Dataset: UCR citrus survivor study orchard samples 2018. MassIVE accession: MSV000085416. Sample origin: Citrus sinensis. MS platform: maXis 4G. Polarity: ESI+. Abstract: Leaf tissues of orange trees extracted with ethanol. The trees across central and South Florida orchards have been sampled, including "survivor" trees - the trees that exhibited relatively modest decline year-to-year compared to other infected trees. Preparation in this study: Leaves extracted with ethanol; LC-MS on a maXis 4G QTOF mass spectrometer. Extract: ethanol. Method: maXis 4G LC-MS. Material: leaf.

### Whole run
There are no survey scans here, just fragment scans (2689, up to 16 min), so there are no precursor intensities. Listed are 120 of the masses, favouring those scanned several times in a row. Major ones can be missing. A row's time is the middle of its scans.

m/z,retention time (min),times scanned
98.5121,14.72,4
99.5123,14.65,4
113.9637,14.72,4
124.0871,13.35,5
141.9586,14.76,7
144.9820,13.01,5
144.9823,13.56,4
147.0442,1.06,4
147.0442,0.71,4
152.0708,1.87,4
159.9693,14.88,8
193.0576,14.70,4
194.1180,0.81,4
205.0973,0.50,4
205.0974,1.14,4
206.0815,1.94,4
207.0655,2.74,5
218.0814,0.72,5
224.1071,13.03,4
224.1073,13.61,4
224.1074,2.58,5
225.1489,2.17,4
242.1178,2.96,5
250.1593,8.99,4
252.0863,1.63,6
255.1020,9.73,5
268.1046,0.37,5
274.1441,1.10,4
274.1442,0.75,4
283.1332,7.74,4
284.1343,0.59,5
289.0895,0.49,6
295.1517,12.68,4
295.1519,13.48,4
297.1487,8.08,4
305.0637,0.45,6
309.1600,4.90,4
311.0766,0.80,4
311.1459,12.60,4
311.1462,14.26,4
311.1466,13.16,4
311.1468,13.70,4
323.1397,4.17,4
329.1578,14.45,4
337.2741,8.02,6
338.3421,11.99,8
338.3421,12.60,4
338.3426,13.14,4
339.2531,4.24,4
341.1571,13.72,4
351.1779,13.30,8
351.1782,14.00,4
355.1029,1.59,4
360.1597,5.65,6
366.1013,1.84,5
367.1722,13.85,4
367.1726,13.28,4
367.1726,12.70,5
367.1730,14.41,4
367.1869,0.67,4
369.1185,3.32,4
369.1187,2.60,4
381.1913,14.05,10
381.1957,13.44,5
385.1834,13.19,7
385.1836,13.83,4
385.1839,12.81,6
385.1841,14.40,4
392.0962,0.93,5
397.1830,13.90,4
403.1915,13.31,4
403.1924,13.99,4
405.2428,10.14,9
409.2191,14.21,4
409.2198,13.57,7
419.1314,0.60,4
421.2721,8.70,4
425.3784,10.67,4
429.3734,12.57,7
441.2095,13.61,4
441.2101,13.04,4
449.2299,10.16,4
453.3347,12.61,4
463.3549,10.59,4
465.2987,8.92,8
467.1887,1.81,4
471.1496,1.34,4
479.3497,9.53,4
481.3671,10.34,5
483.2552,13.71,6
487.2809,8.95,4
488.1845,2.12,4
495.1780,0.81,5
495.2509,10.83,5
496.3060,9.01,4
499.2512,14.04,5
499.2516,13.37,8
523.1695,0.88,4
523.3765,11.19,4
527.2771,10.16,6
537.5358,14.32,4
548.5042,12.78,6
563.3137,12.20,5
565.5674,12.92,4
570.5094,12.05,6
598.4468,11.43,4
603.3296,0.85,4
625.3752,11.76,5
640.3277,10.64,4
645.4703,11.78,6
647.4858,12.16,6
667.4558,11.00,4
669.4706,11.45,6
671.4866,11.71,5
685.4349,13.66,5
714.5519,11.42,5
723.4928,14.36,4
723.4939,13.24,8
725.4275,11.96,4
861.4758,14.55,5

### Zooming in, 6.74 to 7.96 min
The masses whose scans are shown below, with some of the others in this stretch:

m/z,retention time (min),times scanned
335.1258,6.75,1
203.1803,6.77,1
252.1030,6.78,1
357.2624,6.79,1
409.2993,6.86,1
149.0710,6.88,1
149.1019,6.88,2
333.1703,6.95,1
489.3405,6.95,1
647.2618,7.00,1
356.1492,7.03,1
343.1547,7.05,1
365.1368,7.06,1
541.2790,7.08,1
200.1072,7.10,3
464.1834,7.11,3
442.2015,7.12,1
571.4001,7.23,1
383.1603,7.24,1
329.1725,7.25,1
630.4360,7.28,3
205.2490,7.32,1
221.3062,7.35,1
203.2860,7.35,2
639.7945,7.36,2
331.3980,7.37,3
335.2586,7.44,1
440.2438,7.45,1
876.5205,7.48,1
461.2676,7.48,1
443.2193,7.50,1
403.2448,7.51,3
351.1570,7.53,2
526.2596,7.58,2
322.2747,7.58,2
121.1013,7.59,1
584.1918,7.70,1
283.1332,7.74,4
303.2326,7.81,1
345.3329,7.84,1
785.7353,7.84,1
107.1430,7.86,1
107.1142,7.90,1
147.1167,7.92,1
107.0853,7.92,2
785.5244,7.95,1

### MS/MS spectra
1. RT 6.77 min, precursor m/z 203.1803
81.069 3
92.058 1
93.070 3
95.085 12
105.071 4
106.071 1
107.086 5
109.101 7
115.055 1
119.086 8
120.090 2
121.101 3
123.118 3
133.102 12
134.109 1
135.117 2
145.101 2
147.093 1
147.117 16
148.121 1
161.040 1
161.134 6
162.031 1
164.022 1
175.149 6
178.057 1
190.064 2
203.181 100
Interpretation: Ion formula C15H23+; adduct and structure open.
Assigned peaks: 81.069 = C6H9+ | 93.070 = C7H9+ | 95.085 = C7H11+ | 105.071 = C8H9+ loss of C7H14 | 107.086 = C8H11+ loss of C7H12 | 109.101 = C8H13+ loss of C7H10 | 119.086 = C9H11+ loss of C6H12 | 121.101 = C9H13+ loss of C6H10 | 123.118 = C9H15+ loss of C6H8 | 133.102 = C10H13+ loss of C5H10 | 135.117 = C10H15+ loss of C5H8 | 145.101 = C11H13+ loss of C4H10 | 147.117 = C11H15+ loss of C4H8 | 161.134 = C12H17+ loss of C3H6 | 203.181 = C15H23+ precursor

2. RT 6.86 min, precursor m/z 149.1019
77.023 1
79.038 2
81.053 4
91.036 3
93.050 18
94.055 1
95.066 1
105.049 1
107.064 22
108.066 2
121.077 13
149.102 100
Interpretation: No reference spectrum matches. No formula scored well.

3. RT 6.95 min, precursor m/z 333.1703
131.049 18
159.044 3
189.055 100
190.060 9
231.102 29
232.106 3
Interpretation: Ion formula C19H25O5+; adduct and structure open. Class: Coumarins and derivatives.
Assigned peaks: 131.049 = C9H7O+ | 189.055 = C11H9O3+ | 231.102 = C14H15O3+

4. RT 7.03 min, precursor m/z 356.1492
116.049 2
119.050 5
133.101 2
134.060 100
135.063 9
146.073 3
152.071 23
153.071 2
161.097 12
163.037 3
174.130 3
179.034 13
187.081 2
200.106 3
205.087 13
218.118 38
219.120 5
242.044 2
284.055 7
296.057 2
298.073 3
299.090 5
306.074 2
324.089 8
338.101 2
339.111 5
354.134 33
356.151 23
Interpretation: Likely formula C20H21NO5 ([M+H]+, ion C20H22NO5+).
Assigned peaks: 119.050 = C8H7O+ | 134.060 = C8H8NO+ | 152.071 = C8H10NO2+ | 161.097 = C11H13O+ | 179.034 = C9H7O4+ | 205.087 = C12H13O3+ | 218.118 = C13H16NO2+ | 284.055 = C15H10NO5+ loss of C5H12 | 356.151 = C20H22NO5+ precursor

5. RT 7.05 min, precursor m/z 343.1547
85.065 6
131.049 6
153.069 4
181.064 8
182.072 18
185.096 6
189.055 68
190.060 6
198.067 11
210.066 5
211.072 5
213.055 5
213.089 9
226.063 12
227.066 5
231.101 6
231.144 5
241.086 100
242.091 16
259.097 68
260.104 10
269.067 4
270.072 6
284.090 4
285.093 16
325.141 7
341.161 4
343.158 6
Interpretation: Ion formula C20H23O5+; adduct and structure open. Class: Coumarins and derivatives.
Candidates for C20H24O6 [M+H-H2O]+, with the chance of each: COc1ccc2ccc(=O)oc2c1C=CC(CO)COC(=O)CC(C)C: 0.07 | C=C(COC(=O)CC(C)C)C(O)Cc1c(OC)ccc2ccc(=O)oc12 (in silico): 0.04 | Casegravol isovalerate, COc1ccc2ccc(=O)oc2c1C=CC(C)(O)COC(=O)CC(C)C: 0.04 | something else: 0.85
Assigned peaks: 85.065 = C5H9O+ | 131.049 = C9H7O+ | 153.069 = C12H9+ | 181.064 = C13H9O+ | 182.072 = C13H10O+• | 185.096 = C13H13O+ | 189.055 = C11H9O3+ | 198.067 = C13H10O2+• | 213.055 = C13H9O3+ | 226.063 = C14H10O3+• | 241.086 = C15H13O3+ | 259.097 = C15H15O4+ loss of C5H8O | 260.104 = C15H16O4+• | 343.158 = C20H23O5+ precursor

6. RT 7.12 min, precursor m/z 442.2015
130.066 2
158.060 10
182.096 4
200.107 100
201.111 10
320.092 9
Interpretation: Tentative composition C28H28NO4+.
Assigned peaks: 158.060 = C10H8NO+ | 182.096 = C13H12N+ | 200.107 = C13H14NO+ | 320.092 = C19H14NO4+

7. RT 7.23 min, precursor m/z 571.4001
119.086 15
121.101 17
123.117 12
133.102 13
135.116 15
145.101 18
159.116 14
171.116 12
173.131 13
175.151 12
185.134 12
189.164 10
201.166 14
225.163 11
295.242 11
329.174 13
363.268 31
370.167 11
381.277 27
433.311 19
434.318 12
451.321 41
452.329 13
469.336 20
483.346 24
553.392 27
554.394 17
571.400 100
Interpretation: Ion formula C35H55O6+; adduct and structure open.
Assigned peaks: 119.086 = C9H11+ | 121.101 = C9H13+ | 123.117 = C9H15+ | 133.102 = C10H13+ | 135.116 = C10H15+ | 145.101 = C11H13+ | 159.116 = C12H15+ | 171.116 = C13H15+ | 189.164 = C14H21+ | 295.242 = C22H31+ | 363.268 = C26H35O+ | 434.318 = C30H42O2+• | 451.321 = C30H43O3+ | 452.329 = C30H44O3+• | 483.346 = C31H47O4+ loss of C4H8O2 | 571.400 = C35H55O6+ precursor

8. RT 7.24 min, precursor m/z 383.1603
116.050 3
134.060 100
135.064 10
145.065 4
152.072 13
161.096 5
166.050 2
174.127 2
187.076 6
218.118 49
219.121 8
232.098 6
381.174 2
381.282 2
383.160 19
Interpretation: Likely formula C21H22N2O5 ([M+H]+, ion C21H23N2O5+).
Assigned peaks: 134.060 = C8H8NO+ | 145.065 = C10H9O+ | 161.096 = C11H13O+ | 187.076 = C12H11O2+ | 218.118 = C13H16NO2+ | 232.098 = C13H14NO3+ | 383.160 = C21H23N2O5+ precursor

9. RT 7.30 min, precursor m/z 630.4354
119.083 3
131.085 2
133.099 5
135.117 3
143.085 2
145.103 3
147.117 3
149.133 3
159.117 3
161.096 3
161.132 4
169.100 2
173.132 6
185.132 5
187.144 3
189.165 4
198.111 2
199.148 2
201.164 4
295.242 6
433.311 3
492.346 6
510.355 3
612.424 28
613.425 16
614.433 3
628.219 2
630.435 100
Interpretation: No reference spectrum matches. No formula scored well. Precursor loses H2O to 612.424. Fragments with one fitting formula: 161.132 C12H17+, 159.117 C12H15+, 149.133 C11H17+, 147.117 C11H15+, 143.085 C11H11+, 135.117 C10H15+, 131.085 C10H11+.

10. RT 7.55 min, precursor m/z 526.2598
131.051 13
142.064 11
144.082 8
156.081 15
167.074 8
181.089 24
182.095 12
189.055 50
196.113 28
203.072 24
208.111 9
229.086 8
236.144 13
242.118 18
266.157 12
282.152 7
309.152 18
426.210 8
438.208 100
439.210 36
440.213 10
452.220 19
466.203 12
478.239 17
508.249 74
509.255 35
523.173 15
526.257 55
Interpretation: Tentative composition C33H36NO5+.
Assigned peaks: 142.064 = C10H8N+ | 144.082 = C10H10N+ | 156.081 = C11H10N+ | 181.089 = C13H11N+• | 189.055 = C11H9O3+ | 196.113 = C14H14N+ | 203.072 = C15H9N+• | 208.111 = C15H14N+ | 229.086 = C14H13O3+ | 236.144 = C17H18N+ | 242.118 = C15H16NO2+ | 309.152 = C23H19N+• | 438.208 = C29H28NO3+ loss of C4H8O2 | 466.203 = C30H28NO4+ loss of C3H8O | 478.239 = C32H32NO3+ loss of CH4O2 | 508.249 = C33H34NO4+ loss of H2O | 526.257 = C33H36NO5+ precursor

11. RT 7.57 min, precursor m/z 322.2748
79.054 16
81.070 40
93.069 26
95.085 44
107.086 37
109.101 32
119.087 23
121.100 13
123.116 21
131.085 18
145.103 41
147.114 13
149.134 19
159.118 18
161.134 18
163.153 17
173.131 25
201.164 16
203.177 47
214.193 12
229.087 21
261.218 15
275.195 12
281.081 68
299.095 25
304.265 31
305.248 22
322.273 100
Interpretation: Ion formula C20H36NO2+; adduct and structure open.

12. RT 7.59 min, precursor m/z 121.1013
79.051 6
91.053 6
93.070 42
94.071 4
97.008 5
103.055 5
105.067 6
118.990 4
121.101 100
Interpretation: Ion formula C9H13+; adduct and structure open. A better scan would help confirm this.
Candidates for C9H14O [M+H-H2O]+, with the chance of each: 2-methylocta-3,5,7-trien-2-ol, C=CC=CC=CC(C)(C)O: 0.12 | nona-3,5,7-trien-2-ol, CC=CC=CC=CC(C)O: 0.08 | 2,6-dimethylhept-5-en-3-yn-2-ol, CC(C)=CC#CC(C)(C)O: 0.04 | something else: 0.76
Assigned peaks: 93.070 = C7H9+ loss of C2H4 | 121.101 = C9H13+ precursor

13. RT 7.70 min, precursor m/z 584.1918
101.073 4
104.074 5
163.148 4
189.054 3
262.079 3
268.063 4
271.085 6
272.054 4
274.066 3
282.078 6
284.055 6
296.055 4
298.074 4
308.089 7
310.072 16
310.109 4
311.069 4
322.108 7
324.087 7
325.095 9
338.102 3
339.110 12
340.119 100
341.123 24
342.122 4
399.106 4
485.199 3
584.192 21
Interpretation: [M+H]+ of C33H29NO9; a weak lead is Cn1c2c(OC3c4c(ccc5ccc(=O)oc45)OC(C)(C)C3O)c(O)ccc2c(=O)c2c(O)cc3c(c21)C=CC(C)(C)O3 or something close to it. Class: Quinolines and derivatives.
Candidates for C33H29NO9 [M+H]+, with the chance of each: Cn1c2c(OC3c4c(ccc5ccc(=O)oc45)OC(C)(C)C3O)c(O)ccc2c(=O)c2c(O)cc3c(c21)C=CC(C)(C)O3: 0.41 | something else: 0.59
Assigned peaks: 282.078 = C16H12NO4+ | 284.055 = C15H10NO5+ | 296.055 = C16H10NO5+ | 310.072 = C17H12NO5+ | 311.069 = C21H11O3+ | 322.108 = C19H16NO4+ | 324.087 = C18H14NO5+ | 339.110 = C19H17NO5+• | 340.119 = C19H18NO5+ | 584.192 = C33H30NO9+ precursor

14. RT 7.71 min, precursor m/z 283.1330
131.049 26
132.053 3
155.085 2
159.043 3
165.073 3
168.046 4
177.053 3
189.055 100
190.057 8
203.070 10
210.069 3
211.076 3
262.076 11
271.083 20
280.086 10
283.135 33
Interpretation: Tentative composition C18H19O3+.
Assigned peaks: 131.049 = C9H7O+ | 189.055 = C11H9O3+ loss of C7H10 | 203.070 = C12H11O3+ loss of C6H8 | 283.135 = C18H19O3+ precursor

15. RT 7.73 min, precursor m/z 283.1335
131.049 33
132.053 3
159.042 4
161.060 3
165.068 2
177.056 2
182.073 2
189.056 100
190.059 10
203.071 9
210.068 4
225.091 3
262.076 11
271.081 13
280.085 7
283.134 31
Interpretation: Tentative composition C18H19O3+.
Assigned peaks: 131.049 = C9H7O+ | 189.056 = C11H9O3+ loss of C7H10 | 203.071 = C12H11O3+ loss of C6H8 | 283.134 = C18H19O3+ precursor

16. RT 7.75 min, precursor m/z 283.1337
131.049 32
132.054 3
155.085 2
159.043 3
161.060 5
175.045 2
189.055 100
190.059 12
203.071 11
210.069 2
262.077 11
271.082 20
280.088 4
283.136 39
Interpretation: Tentative composition C18H19O3+.
Assigned peaks: 131.049 = C9H7O+ | 161.060 = C10H9O2+ | 189.055 = C11H9O3+ loss of C7H10 | 203.071 = C12H11O3+ loss of C6H8 | 283.136 = C18H19O3+ precursor

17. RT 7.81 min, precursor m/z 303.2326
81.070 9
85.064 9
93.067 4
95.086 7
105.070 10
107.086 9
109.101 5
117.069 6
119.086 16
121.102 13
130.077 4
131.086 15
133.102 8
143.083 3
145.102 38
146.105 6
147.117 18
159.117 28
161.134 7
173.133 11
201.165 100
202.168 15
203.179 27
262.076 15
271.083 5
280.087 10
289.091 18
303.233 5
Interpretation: Ion formula C20H31O2+; adduct and structure open. Class: Prenol lipids.
Assigned peaks: 81.070 = C6H9+ | 85.064 = C5H9O+ | 95.086 = C7H11+ | 105.070 = C8H9+ | 107.086 = C8H11+ | 109.101 = C8H13+ | 117.069 = C9H9+ | 119.086 = C9H11+ | 121.102 = C9H13+ | 131.086 = C10H11+ | 133.102 = C10H13+ | 145.102 = C11H13+ | 147.117 = C11H15+ | 159.117 = C12H15+ | 173.133 = C13H17+ | 201.165 = C15H21+ | 203.179 = C15H23+ | 303.233 = C20H31O2+ precursor

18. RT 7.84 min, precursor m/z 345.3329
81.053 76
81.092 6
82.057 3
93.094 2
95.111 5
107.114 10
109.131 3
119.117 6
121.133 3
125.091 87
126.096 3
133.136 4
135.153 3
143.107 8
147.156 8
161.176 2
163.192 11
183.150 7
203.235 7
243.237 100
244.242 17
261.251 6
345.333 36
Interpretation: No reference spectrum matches. No formula scored well. Fragments with one fitting formula: 143.107 C8H15O2+, 119.117 C5H15N2O+.

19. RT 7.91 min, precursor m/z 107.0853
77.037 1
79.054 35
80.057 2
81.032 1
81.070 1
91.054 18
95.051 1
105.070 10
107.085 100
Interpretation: Ion formula C8H11+; adduct and structure open. Possibly formed in the source.
Assigned peaks: 79.054 = C6H7+ loss of C2H4 | 91.054 = C7H7+ loss of CH4 | 107.085 = C8H11+ precursor

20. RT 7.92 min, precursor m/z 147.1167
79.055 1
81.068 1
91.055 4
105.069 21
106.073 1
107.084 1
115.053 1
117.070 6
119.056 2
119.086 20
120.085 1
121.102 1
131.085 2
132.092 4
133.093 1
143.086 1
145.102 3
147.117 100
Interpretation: Ion formula C11H15+; adduct and structure open.
Assigned peaks: 79.055 = C6H7+ loss of C5H8 | 91.055 = C7H7+ loss of C4H8 | 105.069 = C8H9+ loss of C3H6 | 117.070 = C9H9+ loss of C2H6 | 119.086 = C9H11+ loss of C2H4 | 147.117 = C11H15+ precursor

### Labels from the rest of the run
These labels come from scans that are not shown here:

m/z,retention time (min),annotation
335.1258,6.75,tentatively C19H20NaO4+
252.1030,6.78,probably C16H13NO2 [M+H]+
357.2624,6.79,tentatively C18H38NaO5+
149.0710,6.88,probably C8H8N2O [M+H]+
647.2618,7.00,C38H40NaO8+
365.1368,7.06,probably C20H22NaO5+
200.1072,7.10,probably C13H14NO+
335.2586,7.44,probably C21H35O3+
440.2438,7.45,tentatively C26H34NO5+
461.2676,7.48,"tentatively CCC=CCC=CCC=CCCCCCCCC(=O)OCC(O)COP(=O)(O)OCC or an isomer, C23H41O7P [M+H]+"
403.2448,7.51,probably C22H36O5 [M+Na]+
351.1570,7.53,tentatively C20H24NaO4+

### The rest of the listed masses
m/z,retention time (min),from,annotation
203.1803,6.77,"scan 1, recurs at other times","C15H23+ (perhaps background, or a peak's tail)"
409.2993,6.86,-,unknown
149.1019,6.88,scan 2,unknown
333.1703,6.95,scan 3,C19H25O5+
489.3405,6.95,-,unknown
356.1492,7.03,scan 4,probably C20H21NO5 [M+H]+
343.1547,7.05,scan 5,C20H23O5+
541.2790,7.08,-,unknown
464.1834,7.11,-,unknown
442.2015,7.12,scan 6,tentatively C28H28NO4+
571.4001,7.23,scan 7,C35H55O6+
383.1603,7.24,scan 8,probably C21H22N2O5 [M+H]+
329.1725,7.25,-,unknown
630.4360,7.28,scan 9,unknown
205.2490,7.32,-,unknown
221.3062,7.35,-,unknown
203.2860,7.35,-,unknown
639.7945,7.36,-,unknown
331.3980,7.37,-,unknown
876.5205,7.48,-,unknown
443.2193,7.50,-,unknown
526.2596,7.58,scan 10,tentatively C33H36NO5+
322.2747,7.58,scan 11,probably C20H36NO2+
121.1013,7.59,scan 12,probably C9H13+
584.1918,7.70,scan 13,"tentatively Cn1c2c(OC3c4c(ccc5ccc(=O)oc45)OC(C)(C)C3O)c(O)ccc2c(=O)c2c(O)cc3c(c21)C=CC(C)(C)O3 or an isomer, C33H29NO9 [M+H]+"
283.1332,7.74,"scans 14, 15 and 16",tentatively C18H19O3+
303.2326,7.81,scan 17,C20H31O2+
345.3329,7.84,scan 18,unknown
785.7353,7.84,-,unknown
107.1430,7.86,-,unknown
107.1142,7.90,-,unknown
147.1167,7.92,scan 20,C11H15+
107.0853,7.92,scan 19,C8H11+
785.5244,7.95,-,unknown